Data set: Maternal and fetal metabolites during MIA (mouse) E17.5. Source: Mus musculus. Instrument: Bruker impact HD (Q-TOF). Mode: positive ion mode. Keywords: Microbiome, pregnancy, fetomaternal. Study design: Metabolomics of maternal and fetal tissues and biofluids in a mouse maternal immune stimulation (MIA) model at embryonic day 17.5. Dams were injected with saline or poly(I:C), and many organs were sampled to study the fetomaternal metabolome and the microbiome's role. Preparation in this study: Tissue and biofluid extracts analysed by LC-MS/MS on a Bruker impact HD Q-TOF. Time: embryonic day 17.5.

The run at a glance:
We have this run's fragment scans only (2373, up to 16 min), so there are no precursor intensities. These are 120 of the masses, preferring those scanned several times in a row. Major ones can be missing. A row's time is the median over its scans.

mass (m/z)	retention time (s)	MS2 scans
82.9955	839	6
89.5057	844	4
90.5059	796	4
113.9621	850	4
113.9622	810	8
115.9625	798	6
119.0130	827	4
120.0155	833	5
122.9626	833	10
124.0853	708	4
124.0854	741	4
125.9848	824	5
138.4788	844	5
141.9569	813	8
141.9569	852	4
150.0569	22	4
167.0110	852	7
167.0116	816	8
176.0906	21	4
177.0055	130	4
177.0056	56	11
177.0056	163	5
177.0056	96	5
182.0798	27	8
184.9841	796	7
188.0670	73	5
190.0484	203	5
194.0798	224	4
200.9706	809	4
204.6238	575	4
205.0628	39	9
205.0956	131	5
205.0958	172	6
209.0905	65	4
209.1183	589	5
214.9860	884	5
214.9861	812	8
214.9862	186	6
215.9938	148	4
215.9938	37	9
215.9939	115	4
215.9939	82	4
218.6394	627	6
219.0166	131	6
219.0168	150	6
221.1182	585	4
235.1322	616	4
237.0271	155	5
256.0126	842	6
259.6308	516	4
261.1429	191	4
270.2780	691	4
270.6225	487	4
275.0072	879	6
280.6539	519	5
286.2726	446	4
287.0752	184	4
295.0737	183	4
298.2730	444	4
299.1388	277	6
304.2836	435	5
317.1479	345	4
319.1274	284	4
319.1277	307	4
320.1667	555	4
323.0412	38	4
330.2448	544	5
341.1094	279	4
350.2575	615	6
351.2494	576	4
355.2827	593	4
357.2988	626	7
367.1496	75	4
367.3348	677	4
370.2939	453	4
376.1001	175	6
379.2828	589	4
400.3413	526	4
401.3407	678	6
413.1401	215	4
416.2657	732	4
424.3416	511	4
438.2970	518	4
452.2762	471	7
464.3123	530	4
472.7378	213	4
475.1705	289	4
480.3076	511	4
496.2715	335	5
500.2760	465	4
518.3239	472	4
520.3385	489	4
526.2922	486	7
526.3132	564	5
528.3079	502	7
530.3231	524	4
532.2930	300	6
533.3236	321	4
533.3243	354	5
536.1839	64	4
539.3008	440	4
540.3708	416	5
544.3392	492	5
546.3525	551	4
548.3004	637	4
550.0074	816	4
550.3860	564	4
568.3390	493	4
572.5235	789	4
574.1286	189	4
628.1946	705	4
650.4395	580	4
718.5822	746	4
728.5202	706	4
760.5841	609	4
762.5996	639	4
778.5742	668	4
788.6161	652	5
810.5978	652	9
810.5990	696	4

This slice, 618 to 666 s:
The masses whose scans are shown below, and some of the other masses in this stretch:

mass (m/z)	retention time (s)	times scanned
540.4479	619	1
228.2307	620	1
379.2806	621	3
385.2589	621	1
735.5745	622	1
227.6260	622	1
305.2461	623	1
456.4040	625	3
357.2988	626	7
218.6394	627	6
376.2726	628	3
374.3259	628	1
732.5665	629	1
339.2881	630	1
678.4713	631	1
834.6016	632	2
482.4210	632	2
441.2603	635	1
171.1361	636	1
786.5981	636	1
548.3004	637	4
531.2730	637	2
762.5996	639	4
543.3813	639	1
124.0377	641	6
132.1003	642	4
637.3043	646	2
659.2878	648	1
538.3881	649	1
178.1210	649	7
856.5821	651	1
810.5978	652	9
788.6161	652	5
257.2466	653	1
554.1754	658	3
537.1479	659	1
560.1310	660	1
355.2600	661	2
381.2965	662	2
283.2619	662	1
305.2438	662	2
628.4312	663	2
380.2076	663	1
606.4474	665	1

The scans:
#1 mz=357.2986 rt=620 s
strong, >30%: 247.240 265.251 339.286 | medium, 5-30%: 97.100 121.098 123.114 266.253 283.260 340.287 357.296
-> A weak lead: MG 18:1, C21H40O4, [M+H]+. (p = 0.51).
Peak formulas, by exact mass: 357.296: C21H41O4+ (precursor); 339.286: C21H39O3+; 283.260: C18H35O2+; 265.251: C18H33O+; 247.240: C18H31+; 97.100: C7H13+

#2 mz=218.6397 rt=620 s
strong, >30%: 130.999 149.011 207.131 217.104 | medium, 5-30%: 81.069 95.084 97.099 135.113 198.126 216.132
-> No confident match or formula.

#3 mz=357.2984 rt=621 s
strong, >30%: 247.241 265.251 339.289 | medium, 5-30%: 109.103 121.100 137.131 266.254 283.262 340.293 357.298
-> Level 3: C21H40O4 | [M+H]+ | MG 18:1 or isomer. The chain is known only by its carbons and double bonds. Class: monoacylglycerol.
Peak formulas, by exact mass: 357.298: C21H41O4+ (precursor); 339.289: C21H39O3+; 283.262: C18H35O2+; 265.251: C18H33O+; 247.241: C18H31+; 137.131: C10H17+; 121.100: C9H13+

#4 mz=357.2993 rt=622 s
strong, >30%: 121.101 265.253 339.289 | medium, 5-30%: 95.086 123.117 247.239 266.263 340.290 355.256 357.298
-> Composition C21H41O4+; not identified further. This scan alone may not settle the call.

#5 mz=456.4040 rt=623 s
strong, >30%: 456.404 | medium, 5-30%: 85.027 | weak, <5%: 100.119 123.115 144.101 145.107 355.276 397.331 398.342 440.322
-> Level 3: CAR 20:0 | C27H53NO4 | [M+H]+.
Peak formulas, by exact mass: 456.404: C27H54NO4+ (precursor); 144.101: C7H14NO2+; 123.115: C9H15+; 85.027: C4H5O2+

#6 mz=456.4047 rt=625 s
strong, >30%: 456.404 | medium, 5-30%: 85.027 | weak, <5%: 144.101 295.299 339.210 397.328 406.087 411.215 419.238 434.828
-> Fragments are those of a acylcarnitine. Mass fits CAR 20:0, C27H53NO4, as [M+H]+.
Peak formulas, by exact mass: 456.404: C27H54NO4+ (precursor); 397.328: C24H45O4+; 295.299: C20H39O+; 144.101: C7H14NO2+; 85.027: C4H5O2+

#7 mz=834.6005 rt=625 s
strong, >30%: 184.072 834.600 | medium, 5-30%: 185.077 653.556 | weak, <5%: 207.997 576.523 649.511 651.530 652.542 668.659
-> PC 40:6, C48H84NO8P, [M+H]+; phosphatidylcholine by its class-specific fragments.
Peak formulas, by exact mass: 184.072: C5H15NO4P+

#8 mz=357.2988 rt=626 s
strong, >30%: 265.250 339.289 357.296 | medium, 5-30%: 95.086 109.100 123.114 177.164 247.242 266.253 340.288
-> C21H41O4+; most likely C21H40O4 as [M+H]+. No structure assigned. (p = 0.94). Class: Glycerolipids.
Peak formulas, by exact mass: 339.289: C21H39O3+; 265.250: C18H33O+; 247.242: C18H31+; 109.100: C8H13+

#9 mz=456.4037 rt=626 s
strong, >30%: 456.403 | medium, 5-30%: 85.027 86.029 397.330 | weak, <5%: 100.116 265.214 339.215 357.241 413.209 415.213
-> [M+H]+ of CAR 20:0, C27H53NO4 (rule-based lipid annotation).
Peak formulas, by exact mass: 456.403: C27H54NO4+ (precursor); 397.330: C24H45O4+; 85.027: C4H5O2+

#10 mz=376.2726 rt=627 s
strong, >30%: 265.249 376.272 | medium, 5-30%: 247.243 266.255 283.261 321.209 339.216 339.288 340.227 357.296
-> No annotation.

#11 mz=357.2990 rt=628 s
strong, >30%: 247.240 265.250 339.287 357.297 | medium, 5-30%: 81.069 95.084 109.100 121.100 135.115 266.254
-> C21H40O4, seen as [M+H]+: MG 18:1. Class: monoacylglycerol.
Peak formulas, by exact mass: 357.297: C21H41O4+ (precursor); 339.287: C21H39O3+; 265.250: C18H33O+; 247.240: C18H31+; 135.115: C10H15+; 121.100: C9H13+; 109.100: C8H13+; 95.084: C7H11+; 81.069: C6H9+

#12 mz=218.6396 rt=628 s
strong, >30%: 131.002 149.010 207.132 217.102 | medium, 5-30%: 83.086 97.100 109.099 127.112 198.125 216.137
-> Not annotated.

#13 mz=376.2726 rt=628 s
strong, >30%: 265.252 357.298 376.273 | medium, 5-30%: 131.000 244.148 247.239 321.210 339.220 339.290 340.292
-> No confident match or formula.

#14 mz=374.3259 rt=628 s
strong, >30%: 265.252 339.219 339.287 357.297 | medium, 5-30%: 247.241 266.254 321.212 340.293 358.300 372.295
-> Appears at about the same time as scan 11, and the two masses fit one molecule, C21H40O4, as [M+H]+ there and [M+NH4]+ here. Likely the lipid MG 18:1 (C21H40O4, [M+NH4]+). (p = 0.90).
Peak formulas, by exact mass: 357.297: C21H41O4+; 339.287: C21H39O3+; 265.252: C18H33O+; 247.241: C18H31+

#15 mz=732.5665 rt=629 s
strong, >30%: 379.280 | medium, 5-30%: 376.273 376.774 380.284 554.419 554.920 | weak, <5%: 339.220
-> Best ion formula, uncertain: C41H81NO7P+.

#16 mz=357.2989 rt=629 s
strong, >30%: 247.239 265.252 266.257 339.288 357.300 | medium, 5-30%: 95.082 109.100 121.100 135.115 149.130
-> Tentative: MG 18:1 (C21H40O4, [M+H]+). Compound class: monoacylglycerol.
Peak formulas, by exact mass: 357.300: C21H41O4+ (precursor); 339.288: C21H39O3+; 265.252: C18H33O+; 247.239: C18H31+; 135.115: C10H15+; 121.100: C9H13+; 109.100: C8H13+

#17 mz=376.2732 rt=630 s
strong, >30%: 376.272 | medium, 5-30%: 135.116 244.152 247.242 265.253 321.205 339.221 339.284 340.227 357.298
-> By mass alone: 135.116 C10H15+.

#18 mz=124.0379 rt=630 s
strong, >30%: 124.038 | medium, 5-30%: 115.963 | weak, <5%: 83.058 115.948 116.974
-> Best ion formula, uncertain: C6H6NO2+. This scan alone may not settle the call.

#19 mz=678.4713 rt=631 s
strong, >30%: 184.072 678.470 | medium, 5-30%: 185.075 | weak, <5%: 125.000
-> Likely the lipid PC 27:1;O (C35H68NO9P, [M+H]+). (p = 0.71).
Peak formulas, by exact mass: 678.470: C35H69NO9P+ (precursor); 184.072: C5H15NO4P+

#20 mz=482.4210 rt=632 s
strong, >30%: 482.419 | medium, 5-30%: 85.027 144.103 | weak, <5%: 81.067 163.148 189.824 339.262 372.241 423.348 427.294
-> Candidate ion formulas, none certain: C29H56NO4+ 0.14. Precursor loses C3H9N to 423.348. By mass alone: 163.148 C12H19+.

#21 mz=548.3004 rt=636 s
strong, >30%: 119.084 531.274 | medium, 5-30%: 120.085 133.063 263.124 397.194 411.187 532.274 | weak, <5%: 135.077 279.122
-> C33H42NO6+; most likely C33H38O6 as [M+NH4]+. No structure assigned. (p = 0.85).
Peak formulas, by exact mass: 532.274: C33H40O6+•; 279.122: C15H19O5+; 263.124: C15H19O4+; 133.063: C9H9O+; 119.084: C9H11+

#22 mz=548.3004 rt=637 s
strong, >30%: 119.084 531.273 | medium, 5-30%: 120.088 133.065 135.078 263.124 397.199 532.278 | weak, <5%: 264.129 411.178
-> Best ion formula, uncertain: C33H42NO6+. (p = 0.90).
Peak formulas, by exact mass: 531.273: C33H39O6+; 411.178: C24H27O6+; 397.199: C24H29O5+; 263.124: C15H19O4+; 133.065: C9H9O+; 119.084: C9H11+

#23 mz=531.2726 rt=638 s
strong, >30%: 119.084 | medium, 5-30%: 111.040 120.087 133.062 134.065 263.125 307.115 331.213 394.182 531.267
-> Elutes with scan 21, and together they fit one molecule, C33H38O6, as [M+NH4]+ there and [M+H]+ here. So this ion is probably C33H39O6+.
Peak formulas, by exact mass: 531.267: C33H39O6+ (precursor); 307.115: C16H19O6+; 263.125: C15H19O4+; 119.084: C9H11+

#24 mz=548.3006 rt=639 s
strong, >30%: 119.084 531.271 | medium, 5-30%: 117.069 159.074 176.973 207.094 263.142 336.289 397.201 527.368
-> Best ion formula, uncertain: C34H38N5O2+. (p = 0.57).
Peak formulas, by exact mass: 531.271: C34H35N4O2+; 397.201: C25H25N4O+; 263.142: C19H19O+; 119.084: C9H11+; 117.069: C9H9+

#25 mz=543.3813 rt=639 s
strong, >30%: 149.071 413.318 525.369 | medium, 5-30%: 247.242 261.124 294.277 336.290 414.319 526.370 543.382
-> Precursor loses H2O to 525.369.

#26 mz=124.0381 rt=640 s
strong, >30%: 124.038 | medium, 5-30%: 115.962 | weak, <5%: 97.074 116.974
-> Best ion formula, uncertain: C6H6NO2+. This scan alone may not settle the call.

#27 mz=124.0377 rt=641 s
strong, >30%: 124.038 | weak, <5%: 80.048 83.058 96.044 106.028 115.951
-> C6H6NO2+; most likely C6H5NO2 as [M+H]+. No structure assigned. (p = 0.85).
Peak formulas, by exact mass: 124.038: C6H6NO2+ (precursor); 106.028: C6H4NO+; 96.044: C5H6NO+; 80.048: C5H6N+
Possible structures for C6H5NO2 [M+H]+ (probability): 0.28 nicotinic acid, O=C(O)c1cccnc1; 0.04 Isonicotinic acid, O=C(O)c1ccncc1; 0.68 something else

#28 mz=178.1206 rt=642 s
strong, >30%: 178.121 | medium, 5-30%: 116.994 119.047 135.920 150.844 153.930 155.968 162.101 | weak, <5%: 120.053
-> Composition C11H16NO+; not identified further. This scan alone may not settle the call.

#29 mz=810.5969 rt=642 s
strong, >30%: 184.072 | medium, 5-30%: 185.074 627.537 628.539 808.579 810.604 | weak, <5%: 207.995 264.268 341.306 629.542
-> Best ion formula, uncertain: C44H86NNaO8P+. (p = 0.86). Class: Glycerophospholipids. Another ion of the same compound would help confirm this.
Peak formulas, by exact mass: 627.537: C36H77NaO4P+

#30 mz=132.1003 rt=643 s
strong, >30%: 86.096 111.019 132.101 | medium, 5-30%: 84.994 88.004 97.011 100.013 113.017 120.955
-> C6H14NO2+; most likely C6H13NO2 as [M+H]+. No structure assigned. Some main peaks are unassigned, so the spectrum may be mixed.

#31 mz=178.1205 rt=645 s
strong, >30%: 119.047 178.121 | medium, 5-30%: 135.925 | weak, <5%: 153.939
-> Best ion formula, uncertain: C11H16NO+. This scan alone may not settle the call.

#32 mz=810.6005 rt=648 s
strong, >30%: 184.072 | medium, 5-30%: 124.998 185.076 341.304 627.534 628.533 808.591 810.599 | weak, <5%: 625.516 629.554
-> C46H85NO8P+; most likely C46H84NO8P as [M+H]+. No structure assigned. (p = 0.89). Class: Glycerophospholipids.
Peak formulas, by exact mass: 810.599: C46H85NO8P+ (precursor); 628.533: C37H75NO4P+; 184.072: C5H15NO4P+; 124.998: C2H6O4P+

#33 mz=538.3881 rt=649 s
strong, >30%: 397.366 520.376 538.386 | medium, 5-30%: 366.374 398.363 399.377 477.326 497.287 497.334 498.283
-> [M+H]+ of LPE 22:0, C27H56NO7P (rule-based lipid annotation). Branching and the place of the chain on the backbone are not determined.
Peak formulas, by exact mass: 538.386: C27H57NO7P+ (precursor); 520.376: C27H55NO6P+; 399.377: C25H51O3+; 397.366: C25H49O3+

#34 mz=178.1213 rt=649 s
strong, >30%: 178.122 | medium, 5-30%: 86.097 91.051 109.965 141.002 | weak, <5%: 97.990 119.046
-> Composition C11H16NO+; not identified further. This scan alone may not settle the call.

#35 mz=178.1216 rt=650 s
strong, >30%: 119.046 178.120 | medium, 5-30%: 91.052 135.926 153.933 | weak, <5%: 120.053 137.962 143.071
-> Best ion formula, uncertain: C11H16NO+. This scan alone may not settle the call.

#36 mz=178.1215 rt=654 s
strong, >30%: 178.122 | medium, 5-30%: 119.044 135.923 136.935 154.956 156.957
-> Composition C11H16NO+; not identified further. This scan alone may not settle the call.

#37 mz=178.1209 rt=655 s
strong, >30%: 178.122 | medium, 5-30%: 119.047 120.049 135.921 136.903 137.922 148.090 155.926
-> Best ion formula, uncertain: C11H16NO+. This scan alone may not settle the call.

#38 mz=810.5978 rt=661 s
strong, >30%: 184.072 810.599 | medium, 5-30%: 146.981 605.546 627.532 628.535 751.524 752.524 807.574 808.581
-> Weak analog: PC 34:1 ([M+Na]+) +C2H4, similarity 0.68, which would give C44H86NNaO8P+. Precursor loses C3H9N to 751.524.

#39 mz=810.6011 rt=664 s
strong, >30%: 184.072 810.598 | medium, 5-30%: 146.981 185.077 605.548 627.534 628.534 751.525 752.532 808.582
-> C46H85NO8P+; most likely C46H84NO8P as [M+H]+. No structure assigned. (p = 0.90). Class: Glycerophospholipids.
Peak formulas, by exact mass: 810.598: C46H85NO8P+ (precursor); 751.525: C43H76O8P+; 628.534: C37H75NO4P+; 605.548: C39H73O4+; 184.072: C5H15NO4P+

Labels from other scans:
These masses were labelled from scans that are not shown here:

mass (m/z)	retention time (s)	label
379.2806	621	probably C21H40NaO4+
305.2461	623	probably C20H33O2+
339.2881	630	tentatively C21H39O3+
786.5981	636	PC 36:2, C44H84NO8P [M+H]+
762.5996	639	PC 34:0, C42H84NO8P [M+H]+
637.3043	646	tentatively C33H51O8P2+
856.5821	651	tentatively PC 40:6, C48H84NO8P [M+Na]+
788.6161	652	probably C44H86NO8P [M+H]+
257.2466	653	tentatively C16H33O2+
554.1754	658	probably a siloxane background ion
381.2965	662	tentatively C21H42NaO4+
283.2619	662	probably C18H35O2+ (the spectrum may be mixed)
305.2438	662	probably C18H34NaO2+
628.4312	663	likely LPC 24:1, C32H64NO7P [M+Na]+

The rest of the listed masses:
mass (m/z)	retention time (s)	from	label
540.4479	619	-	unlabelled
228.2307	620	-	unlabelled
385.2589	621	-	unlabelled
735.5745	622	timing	probably [2M+Na]+ of the molecule that gives 357.2988 (putatively MG 18:1)
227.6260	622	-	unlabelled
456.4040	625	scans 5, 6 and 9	CAR 20:0, C27H53NO4 [M+H]+
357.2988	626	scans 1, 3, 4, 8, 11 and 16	putatively MG 18:1, C21H40O4 [M+H]+
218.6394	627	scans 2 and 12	unlabelled
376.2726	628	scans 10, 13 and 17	unlabelled
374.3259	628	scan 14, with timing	probably [M+NH4]+ of the molecule that gives 357.2988 (putatively MG 18:1)
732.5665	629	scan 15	perhaps an isotope peak of C41H81NO7P+
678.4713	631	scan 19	likely PC 27:1;O, C35H68NO9P [M+H]+
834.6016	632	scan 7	PC 40:6, C48H84NO8P [M+H]+
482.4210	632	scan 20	unlabelled
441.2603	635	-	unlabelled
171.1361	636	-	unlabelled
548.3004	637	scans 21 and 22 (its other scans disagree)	probably C33H38O6 [M+NH4]+
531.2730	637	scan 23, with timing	probably [M+H]+ of the molecule that gives 548.3004 (C33H38O6)
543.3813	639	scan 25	unlabelled
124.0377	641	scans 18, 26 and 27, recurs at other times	probably C6H5NO2 [M+H]+ (perhaps background, or a peak's tail)
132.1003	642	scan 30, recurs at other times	probably C6H13NO2 [M+H]+ (the spectrum may be mixed) (perhaps background, or a peak's tail)
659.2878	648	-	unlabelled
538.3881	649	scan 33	LPE 22:0, C27H56NO7P [M+H]+
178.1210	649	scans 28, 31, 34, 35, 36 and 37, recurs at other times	probably C11H16NO+ (perhaps background, or a peak's tail)
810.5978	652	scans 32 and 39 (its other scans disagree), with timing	probably C46H84NO8P [M+H]+, though it may just be [M+Na]+ of the molecule that gives 788.6161 (C44H86NO8P)
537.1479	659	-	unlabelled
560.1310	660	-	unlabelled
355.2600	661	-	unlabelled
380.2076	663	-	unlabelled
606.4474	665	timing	probably [M+H]+ of the molecule that gives 628.4312 (likely LPC 24:1)

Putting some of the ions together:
- At 626 s, 3 masses probably come from one molecule, putatively MG 18:1 (C21H40O4): 357.2988 [M+H]+, 374.3259 [M+NH4]+ and 735.5745 [2M+Na]+.
- At 637 s, 2 masses probably come from one molecule, C33H38O6: 548.3004 [M+NH4]+ and 531.2730 [M+H]+.
- At 663 s, 2 masses probably come from one molecule, likely LPC 24:1 (C32H64NO7P): 628.4312 [M+Na]+ and 606.4474 [M+H]+.